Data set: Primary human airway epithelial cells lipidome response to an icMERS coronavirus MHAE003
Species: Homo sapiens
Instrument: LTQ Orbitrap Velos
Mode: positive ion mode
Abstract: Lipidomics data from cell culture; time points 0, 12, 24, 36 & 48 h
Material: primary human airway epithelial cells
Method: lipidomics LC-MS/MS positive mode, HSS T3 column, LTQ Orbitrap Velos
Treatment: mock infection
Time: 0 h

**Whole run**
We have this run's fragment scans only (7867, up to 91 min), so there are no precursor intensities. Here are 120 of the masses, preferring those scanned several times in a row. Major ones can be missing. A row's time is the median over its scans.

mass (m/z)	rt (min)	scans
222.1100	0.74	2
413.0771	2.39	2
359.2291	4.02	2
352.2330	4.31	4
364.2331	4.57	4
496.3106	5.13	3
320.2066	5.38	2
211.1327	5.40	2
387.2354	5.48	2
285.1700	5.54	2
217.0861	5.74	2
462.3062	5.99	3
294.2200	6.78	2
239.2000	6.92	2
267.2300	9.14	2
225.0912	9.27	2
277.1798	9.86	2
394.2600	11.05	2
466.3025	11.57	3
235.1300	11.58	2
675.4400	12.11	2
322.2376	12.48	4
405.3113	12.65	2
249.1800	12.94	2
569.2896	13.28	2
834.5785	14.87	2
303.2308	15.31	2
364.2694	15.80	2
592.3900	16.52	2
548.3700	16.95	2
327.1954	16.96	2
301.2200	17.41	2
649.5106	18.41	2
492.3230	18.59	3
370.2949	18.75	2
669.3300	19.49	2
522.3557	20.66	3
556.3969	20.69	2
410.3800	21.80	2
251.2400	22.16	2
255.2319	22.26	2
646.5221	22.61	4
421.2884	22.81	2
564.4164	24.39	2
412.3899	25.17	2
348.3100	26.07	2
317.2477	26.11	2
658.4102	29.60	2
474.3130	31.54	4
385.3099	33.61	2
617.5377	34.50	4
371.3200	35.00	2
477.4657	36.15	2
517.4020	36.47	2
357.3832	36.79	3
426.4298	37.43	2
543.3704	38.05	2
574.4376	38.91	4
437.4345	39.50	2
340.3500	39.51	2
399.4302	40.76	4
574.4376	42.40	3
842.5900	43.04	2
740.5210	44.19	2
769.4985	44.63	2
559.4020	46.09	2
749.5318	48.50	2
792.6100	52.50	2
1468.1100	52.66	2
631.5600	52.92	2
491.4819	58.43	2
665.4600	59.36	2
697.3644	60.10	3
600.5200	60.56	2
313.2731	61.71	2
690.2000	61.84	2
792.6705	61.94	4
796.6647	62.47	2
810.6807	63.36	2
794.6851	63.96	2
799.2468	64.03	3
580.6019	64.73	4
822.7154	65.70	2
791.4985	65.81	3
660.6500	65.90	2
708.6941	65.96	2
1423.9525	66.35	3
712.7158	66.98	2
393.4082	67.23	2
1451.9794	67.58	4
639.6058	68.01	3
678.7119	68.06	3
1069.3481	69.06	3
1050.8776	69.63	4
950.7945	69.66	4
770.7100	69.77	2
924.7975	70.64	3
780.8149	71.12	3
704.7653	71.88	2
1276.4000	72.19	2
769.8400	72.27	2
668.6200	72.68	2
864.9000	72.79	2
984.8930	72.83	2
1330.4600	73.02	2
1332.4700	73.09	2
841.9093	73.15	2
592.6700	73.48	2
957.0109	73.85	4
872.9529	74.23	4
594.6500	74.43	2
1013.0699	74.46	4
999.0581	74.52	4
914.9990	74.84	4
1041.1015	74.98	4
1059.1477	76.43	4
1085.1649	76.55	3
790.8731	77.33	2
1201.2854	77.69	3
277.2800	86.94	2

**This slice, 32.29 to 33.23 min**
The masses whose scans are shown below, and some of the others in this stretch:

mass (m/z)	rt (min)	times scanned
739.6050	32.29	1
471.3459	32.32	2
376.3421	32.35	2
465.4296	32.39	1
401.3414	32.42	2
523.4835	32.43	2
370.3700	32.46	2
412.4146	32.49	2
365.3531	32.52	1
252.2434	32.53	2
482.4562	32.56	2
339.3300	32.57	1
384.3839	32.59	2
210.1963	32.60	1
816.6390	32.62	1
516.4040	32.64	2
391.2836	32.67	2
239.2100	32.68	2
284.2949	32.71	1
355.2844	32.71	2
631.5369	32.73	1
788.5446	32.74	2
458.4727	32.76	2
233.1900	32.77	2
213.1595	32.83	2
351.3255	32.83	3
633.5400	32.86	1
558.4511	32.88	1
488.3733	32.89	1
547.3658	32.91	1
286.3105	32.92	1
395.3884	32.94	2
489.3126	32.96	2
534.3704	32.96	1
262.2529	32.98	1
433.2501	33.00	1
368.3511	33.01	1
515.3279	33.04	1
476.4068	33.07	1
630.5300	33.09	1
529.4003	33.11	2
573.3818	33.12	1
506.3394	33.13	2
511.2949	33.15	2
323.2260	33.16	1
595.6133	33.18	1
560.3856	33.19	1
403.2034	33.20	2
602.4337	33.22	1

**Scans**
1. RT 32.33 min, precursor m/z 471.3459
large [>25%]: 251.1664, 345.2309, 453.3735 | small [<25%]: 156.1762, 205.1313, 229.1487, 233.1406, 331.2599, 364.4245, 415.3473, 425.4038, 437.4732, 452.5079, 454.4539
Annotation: Ion formula probably C30H47O4+. A better scan would help confirm this. Much of the strong signal is not assigned to this ion.

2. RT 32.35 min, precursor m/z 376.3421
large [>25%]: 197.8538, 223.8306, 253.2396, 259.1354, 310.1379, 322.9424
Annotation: Ion formula probably C21H46NO4+. Another ion of the same compound would help confirm this.

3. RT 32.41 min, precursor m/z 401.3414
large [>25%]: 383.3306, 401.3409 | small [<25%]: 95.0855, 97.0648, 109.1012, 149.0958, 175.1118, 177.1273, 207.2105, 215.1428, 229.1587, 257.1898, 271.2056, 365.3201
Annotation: Tentative: 7-alpha-hydroxy-4-cholesten-3-one (C27H44O2, [M+H]+), CC(C)CCCC(C)C1CCC2C3C(O)CC4=CC(=O)CCC4(C)C3CCC12C, or a close isomer. The spectrum does not separate it from 7alpha-Hydroxy-4-cholesten-3-one (CC(C)CCCC(C)C1CCC2C3C(O)C=C4CC(=O)CCC4(C)C3CCC12C). Class: Lipids and lipid-like molecules > Steroids and steroid derivatives.
Peak assignments: 401.3409 C27H45O2+ (precursor); 383.3306 C27H43O+ (H2O lost); 365.3201 C27H41+ (2 H2O lost); 271.2056 C19H27O+; 257.1898 C18H25O+; 229.1587 C16H21O+; 207.2105 C15H27+; 177.1273 C12H17O+; 175.1118 C12H15O+; 149.0958 C10H13O+; 109.1012 C8H13+; 97.0648 C6H9O+; 95.0855 C7H11+

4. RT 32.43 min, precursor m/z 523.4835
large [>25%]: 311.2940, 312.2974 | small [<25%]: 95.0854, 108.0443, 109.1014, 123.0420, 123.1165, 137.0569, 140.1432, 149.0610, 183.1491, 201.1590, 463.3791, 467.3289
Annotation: Fragments with one fitting formula: 140.1432 C9H18N+, 123.1165 C9H15+. No formula scored well. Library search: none.

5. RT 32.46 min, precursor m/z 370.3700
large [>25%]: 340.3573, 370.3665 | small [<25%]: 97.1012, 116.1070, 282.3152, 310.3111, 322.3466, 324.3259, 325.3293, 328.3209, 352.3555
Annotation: C23H48NO2+; most likely C23H47NO2 as [M+H]+. No structure assigned. Confidence 0.78.
Peak assignments: 370.3665 C23H48NO2+ (precursor); 340.3573 C22H46NO+ (CH2O lost); 324.3259 C21H42NO+ (C2H6O lost); 322.3466 C22H44N+ (CH4O2 lost)

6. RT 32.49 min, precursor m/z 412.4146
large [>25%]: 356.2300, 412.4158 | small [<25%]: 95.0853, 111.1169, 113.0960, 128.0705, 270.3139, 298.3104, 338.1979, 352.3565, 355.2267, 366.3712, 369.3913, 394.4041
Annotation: Ion formula probably C26H54NO2+. Much of the strong signal is not assigned to this ion.

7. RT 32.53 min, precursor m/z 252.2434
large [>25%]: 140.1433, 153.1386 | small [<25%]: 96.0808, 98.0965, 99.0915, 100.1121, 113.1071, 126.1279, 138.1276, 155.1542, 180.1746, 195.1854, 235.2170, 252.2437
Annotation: C15H30N3+; most likely C15H29N3 as [M+H]+. No structure assigned. Confidence 0.98.
Peak assignments: 252.2437 C15H30N3+ (precursor); 195.1854 C12H23N2+ (C3H7N lost); 180.1746 C12H22N+ (C3H8N2 lost); 155.1542 C9H19N2+ (C6H11N lost); 153.1386 C9H17N2+ (C6H13N lost); 140.1433 C9H18N+; 138.1276 C9H16N+; 98.0965 C6H12N+

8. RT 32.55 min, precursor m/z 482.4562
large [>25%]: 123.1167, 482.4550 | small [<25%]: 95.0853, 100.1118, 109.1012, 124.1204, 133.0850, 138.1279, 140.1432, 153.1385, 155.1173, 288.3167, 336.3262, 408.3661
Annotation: Fragments with one fitting formula: 153.1385 C9H17N2+, 140.1432 C9H18N+, 138.1279 C9H16N+, 123.1167 C9H15+, 109.1012 C8H13+, 100.1118 C6H14N+, 95.0853 C7H11+. No formula scored well. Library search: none.

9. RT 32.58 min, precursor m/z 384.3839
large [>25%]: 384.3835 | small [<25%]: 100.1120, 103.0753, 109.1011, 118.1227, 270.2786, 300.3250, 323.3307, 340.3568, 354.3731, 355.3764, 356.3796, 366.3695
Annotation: Ion formula probably C24H50NO2+.

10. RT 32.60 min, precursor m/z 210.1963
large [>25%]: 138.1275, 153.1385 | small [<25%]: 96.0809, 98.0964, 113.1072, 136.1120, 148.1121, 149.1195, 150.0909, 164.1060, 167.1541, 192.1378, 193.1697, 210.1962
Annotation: C12H24N3+; most likely C12H23N3 as [M+H]+. No structure assigned. Confidence 0.85.
Peak assignments: 210.1962 C12H24N3+ (precursor); 193.1697 C12H21N2+ (NH3 lost); 153.1385 C9H17N2+ (C3H7N lost); 138.1275 C9H16N+ (C3H8N2 lost); 113.1072 C6H13N2+ (C6H11N lost); 98.0964 C6H12N+; 96.0809 C6H10N+

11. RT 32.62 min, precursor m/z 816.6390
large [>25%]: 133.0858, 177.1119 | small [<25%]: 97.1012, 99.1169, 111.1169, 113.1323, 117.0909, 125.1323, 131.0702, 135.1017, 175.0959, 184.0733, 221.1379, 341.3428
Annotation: C42H90NO13+; most likely C42H86O13 as [M+NH4]+. No structure assigned. Confidence 0.93. Likely class: Organooxygen compounds.
Peak assignments: 177.1119 C8H17O4+; 133.0858 C6H13O3+; 131.0702 C6H11O3+; 117.0909 C6H13O2+; 111.1169 C8H15+; 97.1012 C7H13+
Candidates for C42H86O13 [M+NH4]+, with the chance of each: CCCCCCCCCCCCCCCCCCOCCOCCOCCOCCOCCOCCOCCOCCOCCOCCOCCOCCO, p=49%; something else, p=51%

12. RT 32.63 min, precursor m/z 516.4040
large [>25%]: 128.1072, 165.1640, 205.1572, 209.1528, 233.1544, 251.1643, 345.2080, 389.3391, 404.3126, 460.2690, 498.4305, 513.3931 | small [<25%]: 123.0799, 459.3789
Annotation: Ion formula probably C32H54NO4+. Confidence 0.68.
Peak assignments: 389.3391 C26H45O2+; 345.2080 C21H29O4+; 251.1643 C15H23O3+; 233.1544 C15H21O2+; 209.1528 C13H21O2+; 205.1572 C14H21O+; 165.1640 C12H21+; 128.1072 C7H14NO+; 123.0799 C8H11O+

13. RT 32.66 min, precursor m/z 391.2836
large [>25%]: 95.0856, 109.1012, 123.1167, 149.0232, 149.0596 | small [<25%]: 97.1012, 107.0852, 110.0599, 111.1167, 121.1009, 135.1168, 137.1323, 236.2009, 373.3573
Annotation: C24H39O4+; most likely C24H38O4 as [M+H]+. No structure assigned. Confidence 0.91.
Peak assignments: 149.0596 C9H9O2+; 149.0232 C8H5O3+; 137.1323 C10H17+; 135.1168 C10H15+; 123.1167 C9H15+; 121.1009 C9H13+; 111.1167 C8H15+; 109.1012 C8H13+; 107.0852 C8H11+; 97.1012 C7H13+; 95.0856 C7H11+

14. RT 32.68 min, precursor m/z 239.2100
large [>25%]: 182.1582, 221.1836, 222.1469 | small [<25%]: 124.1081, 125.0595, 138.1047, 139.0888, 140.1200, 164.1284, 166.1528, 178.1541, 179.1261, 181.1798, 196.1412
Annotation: Composition C14H27N2O+; not identified further. A better scan would help confirm this. Much of the strong signal is not assigned to this ion.

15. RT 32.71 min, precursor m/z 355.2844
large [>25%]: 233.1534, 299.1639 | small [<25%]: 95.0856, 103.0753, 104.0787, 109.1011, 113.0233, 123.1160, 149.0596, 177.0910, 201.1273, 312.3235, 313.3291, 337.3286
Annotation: Ion formula probably C21H39O4+. A better scan would help confirm this.

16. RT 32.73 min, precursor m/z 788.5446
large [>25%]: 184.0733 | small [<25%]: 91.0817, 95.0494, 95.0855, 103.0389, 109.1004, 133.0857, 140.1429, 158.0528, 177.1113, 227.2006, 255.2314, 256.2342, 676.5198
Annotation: C42H79NO10P+; most likely C42H78NO10P as [M+H]+. No structure assigned. Confidence 0.99. Likely class: Glycerophospholipids.
Peak assignments: 255.2314 C16H31O2+; 227.2006 C14H27O2+; 184.0733 C5H15NO4P+; 103.0389 C4H7O3+

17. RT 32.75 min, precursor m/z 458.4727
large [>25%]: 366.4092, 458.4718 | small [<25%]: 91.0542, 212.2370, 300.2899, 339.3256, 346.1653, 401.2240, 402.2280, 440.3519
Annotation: Likely benzyl-didodecyl-methylazanium, CCCCCCCCCCCC[N+](C)(CCCCCCCCCCCC)Cc1ccccc1 or a close isomer (C32H60N, [M]+). Confidence 0.75. Likely class: Benzene and substituted derivatives.
Peak assignments: 458.4718 C32H60N+ (precursor); 366.4092 C25H52N+ (C7H8 lost); 212.2370 C14H30N+; 91.0542 C7H7+

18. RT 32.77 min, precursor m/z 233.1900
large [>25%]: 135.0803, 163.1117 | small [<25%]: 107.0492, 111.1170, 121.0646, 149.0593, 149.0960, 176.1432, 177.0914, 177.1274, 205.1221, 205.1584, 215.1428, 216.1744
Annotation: Composition C16H25O+; not identified further. Confidence 1.00.
Peak assignments: 177.1274 C12H17O+ (C4H8 lost); 163.1117 C11H15O+ (C5H10 lost); 149.0960 C10H13O+ (C6H12 lost); 135.0803 C9H11O+ (C7H14 lost); 107.0492 C7H7O+
Candidates for C16H24O [M+H]+, with the chance of each: 6-ethoxy-1,1,4,4-tetramethyl-2,3-dihydronaphthalene, CCOc1ccc2c(c1)C(C)(C)CCC2(C)C, p=6%; 3-ethyl-5,5,8,8-tetramethyl-6,7-dihydronaphthalen-2-ol, CCc1cc2c(cc1O)C(C)(C)CCC2(C)C, p=5%; something else, p=89%

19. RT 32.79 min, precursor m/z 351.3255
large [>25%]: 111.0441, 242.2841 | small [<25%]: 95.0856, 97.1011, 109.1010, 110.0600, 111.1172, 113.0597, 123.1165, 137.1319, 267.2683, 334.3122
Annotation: Composition C23H43O2+; not identified further. A better scan would help confirm this. Much of the strong signal is not assigned to this ion.

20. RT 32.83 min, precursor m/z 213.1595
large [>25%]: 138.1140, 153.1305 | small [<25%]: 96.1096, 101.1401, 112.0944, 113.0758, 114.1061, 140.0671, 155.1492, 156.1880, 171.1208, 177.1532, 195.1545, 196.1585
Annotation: Ion formula probably C11H21N2O2+. Much of the strong signal is not assigned to this ion.

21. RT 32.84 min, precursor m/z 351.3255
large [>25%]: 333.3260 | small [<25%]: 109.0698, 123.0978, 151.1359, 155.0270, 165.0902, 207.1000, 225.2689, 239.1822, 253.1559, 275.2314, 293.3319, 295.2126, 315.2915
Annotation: Composition C23H43O2+; not identified further. A better scan would help confirm this. Much of the strong signal is not assigned to this ion.

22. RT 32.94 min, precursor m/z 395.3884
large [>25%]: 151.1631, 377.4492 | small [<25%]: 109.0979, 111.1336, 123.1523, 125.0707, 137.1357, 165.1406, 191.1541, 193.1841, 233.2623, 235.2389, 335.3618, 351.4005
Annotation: Composition C26H51O2+; not identified further. A better scan would help confirm this. Much of the strong signal is not assigned to this ion.

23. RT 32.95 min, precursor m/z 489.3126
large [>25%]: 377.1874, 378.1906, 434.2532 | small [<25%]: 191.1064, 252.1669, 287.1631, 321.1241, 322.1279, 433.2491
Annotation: Composition C29H46O4P+; not identified further. A better scan would help confirm this. Much of the strong signal is not assigned to this ion.

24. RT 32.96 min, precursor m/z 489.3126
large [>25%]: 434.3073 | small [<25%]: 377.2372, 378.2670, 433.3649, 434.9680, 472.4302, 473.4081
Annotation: Composition C29H46O4P+; not identified further. A better scan would help confirm this. Much of the strong signal is not assigned to this ion.

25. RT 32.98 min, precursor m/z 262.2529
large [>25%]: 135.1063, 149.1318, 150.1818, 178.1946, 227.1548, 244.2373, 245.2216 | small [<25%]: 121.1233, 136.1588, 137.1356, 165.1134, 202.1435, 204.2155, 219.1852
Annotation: Ion formula probably C18H32N+. Much of the strong signal is not assigned to this ion.

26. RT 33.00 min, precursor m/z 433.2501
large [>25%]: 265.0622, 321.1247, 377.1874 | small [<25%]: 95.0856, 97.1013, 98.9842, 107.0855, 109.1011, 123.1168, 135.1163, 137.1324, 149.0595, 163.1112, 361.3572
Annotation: C25H38O4P+; most likely C25H37O4P as [M+H]+. No structure assigned. Confidence 0.83.
Peak assignments: 377.1874 C21H30O4P+ (C4H8 lost); 321.1247 C17H22O4P+; 265.0622 C13H14O4P+; 123.1168 C9H15+; 109.1011 C8H13+; 98.9842 H4O4P+; 95.0856 C7H11+

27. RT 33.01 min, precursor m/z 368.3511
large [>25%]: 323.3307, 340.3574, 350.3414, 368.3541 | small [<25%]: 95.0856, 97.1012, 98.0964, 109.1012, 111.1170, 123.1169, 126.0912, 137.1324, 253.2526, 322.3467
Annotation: C23H46NO2+; most likely C23H45NO2 as [M+H]+. No structure assigned. Confidence 0.99.
Peak assignments: 368.3541 C23H46NO2+ (precursor); 350.3414 C23H44NO+ (H2O lost); 340.3574 C22H46NO+ (CO lost); 323.3307 C22H43O+ (CH3NO lost); 322.3467 C22H44N+ (CH2O2 lost); 253.2526 C17H33O+; 126.0912 C7H12NO+; 123.1169 C9H15+; 109.1012 C8H13+; 97.1012 C7H13+; 95.0856 C7H11+

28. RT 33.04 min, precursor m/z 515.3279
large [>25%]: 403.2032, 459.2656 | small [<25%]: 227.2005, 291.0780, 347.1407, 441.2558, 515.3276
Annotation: C31H48O4P+; most likely C31H47O4P as [M+H]+. No structure assigned. Confidence 0.85.
Peak assignments: 515.3276 C31H48O4P+ (precursor); 459.2656 C27H40O4P+ (C4H8 lost); 403.2032 C23H32O4P+; 347.1407 C19H24O4P+

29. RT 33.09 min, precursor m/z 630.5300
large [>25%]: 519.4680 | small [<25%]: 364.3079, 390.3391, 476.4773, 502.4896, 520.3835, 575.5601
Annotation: Likely inorganic or metal-containing ion. A better scan would help confirm this. Confidence 0.78.

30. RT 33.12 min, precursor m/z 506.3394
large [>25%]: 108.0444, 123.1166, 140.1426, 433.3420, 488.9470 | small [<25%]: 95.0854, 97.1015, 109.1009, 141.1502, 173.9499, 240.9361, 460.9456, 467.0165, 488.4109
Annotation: Fragments with one fitting formula: 140.1426 C9H18N+, 123.1166 C9H15+, 109.1009 C8H13+, 97.1015 C7H13+, 95.0854 C7H11+. No formula scored well. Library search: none.

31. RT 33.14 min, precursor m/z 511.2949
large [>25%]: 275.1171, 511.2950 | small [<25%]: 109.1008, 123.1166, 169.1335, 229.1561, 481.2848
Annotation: Neutral losses: CH2O to 481.2848. Formula candidates: C33H39N2O3+, score 0.10. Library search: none.

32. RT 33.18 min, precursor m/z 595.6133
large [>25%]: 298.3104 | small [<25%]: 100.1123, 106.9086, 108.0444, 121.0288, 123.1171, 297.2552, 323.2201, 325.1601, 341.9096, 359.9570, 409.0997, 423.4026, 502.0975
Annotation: Ion formula probably C38H79N2O2+. Confidence 0.64.
Peak assignments: 298.3104 C19H40NO+; 123.1171 C9H15+; 100.1123 C6H14N+

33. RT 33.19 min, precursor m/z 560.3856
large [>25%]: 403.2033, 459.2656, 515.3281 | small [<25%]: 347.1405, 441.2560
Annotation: Neutral losses: C2H7N to 515.3281. Formula candidates: C33H55NO4P+, score 0.19. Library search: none.

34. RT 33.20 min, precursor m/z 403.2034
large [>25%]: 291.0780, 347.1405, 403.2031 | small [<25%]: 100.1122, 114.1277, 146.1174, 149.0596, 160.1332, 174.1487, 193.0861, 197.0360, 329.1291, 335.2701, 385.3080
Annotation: Ion formula probably C23H32O4P+. Confidence 0.60.
Peak assignments: 403.2031 C23H32O4P+ (precursor); 347.1405 C19H24O4P+ (C4H8 lost); 291.0780 C15H16O4P+; 197.0360 C9H10O3P+
Candidates for C23H31O4P [M+H]+, with the chance of each: Cc1cc2c(c(C(C)(C)C)c1)OP(=O)(O)Oc1c(cc(C)cc1C(C)(C)C)C2, p=16%; something else, p=84%

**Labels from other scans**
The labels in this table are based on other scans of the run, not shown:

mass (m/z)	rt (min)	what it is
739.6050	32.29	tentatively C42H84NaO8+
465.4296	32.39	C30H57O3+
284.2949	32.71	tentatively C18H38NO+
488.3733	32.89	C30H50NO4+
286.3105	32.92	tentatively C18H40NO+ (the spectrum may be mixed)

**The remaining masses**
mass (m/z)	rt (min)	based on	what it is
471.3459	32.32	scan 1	tentatively C30H47O4+ (the spectrum may be mixed)
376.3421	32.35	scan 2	tentatively C21H46NO4+
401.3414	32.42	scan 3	tentatively 7-alpha-hydroxy-4-cholesten-3-one or an isomer, C27H44O2 [M+H]+
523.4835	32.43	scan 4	no label
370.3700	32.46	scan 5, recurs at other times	probably C23H47NO2 [M+H]+ (perhaps background, or a peak's tail)
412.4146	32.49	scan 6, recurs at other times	tentatively C26H54NO2+ (the spectrum may be mixed) (perhaps background, or a peak's tail)
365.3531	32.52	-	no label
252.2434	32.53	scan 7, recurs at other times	probably C15H29N3 [M+H]+ (perhaps background, or a peak's tail)
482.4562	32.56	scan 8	no label
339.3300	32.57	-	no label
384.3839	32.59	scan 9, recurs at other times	tentatively C24H50NO2+ (perhaps background, or a peak's tail)
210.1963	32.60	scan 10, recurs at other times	probably C12H23N3 [M+H]+ (perhaps background, or a peak's tail)
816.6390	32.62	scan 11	probably C42H86O13 [M+NH4]+
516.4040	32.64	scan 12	tentatively C32H54NO4+
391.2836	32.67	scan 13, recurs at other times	probably C24H38O4 [M+H]+ (perhaps background, or a peak's tail)
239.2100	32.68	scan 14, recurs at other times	probably C14H27N2O+ (the spectrum may be mixed) (perhaps background, or a peak's tail)
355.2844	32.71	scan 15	tentatively C21H39O4+
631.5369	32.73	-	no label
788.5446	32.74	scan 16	probably C42H78NO10P [M+H]+
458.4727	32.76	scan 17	likely benzyl-didodecyl-methylazanium or an isomer, C32H60N [M]+, usually a lab contaminant
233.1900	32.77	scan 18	C16H25O+
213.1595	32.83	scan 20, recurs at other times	tentatively C11H21N2O2+ (the spectrum may be mixed) (perhaps background, or a peak's tail)
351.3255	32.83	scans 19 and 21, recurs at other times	probably C23H43O2+ (the spectrum may be mixed) (perhaps background, or a peak's tail)
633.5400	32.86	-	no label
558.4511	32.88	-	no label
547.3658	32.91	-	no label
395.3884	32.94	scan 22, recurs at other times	probably C26H51O2+ (the spectrum may be mixed) (perhaps background, or a peak's tail)
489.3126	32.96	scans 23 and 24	probably C29H46O4P+ (the spectrum may be mixed)
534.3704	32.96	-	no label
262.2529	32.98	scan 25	tentatively C18H32N+ (the spectrum may be mixed)
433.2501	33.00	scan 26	probably C25H37O4P [M+H]+
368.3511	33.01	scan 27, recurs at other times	probably C23H45NO2 [M+H]+ (perhaps background, or a peak's tail)
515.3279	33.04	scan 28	probably C31H47O4P [M+H]+
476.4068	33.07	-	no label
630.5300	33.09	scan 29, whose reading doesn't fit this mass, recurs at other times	no label (perhaps background, or a peak's tail)
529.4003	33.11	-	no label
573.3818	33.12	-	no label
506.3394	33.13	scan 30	no label
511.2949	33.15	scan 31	no label
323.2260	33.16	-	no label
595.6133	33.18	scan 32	tentatively C38H79N2O2+
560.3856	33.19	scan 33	no label
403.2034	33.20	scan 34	tentatively C23H32O4P+
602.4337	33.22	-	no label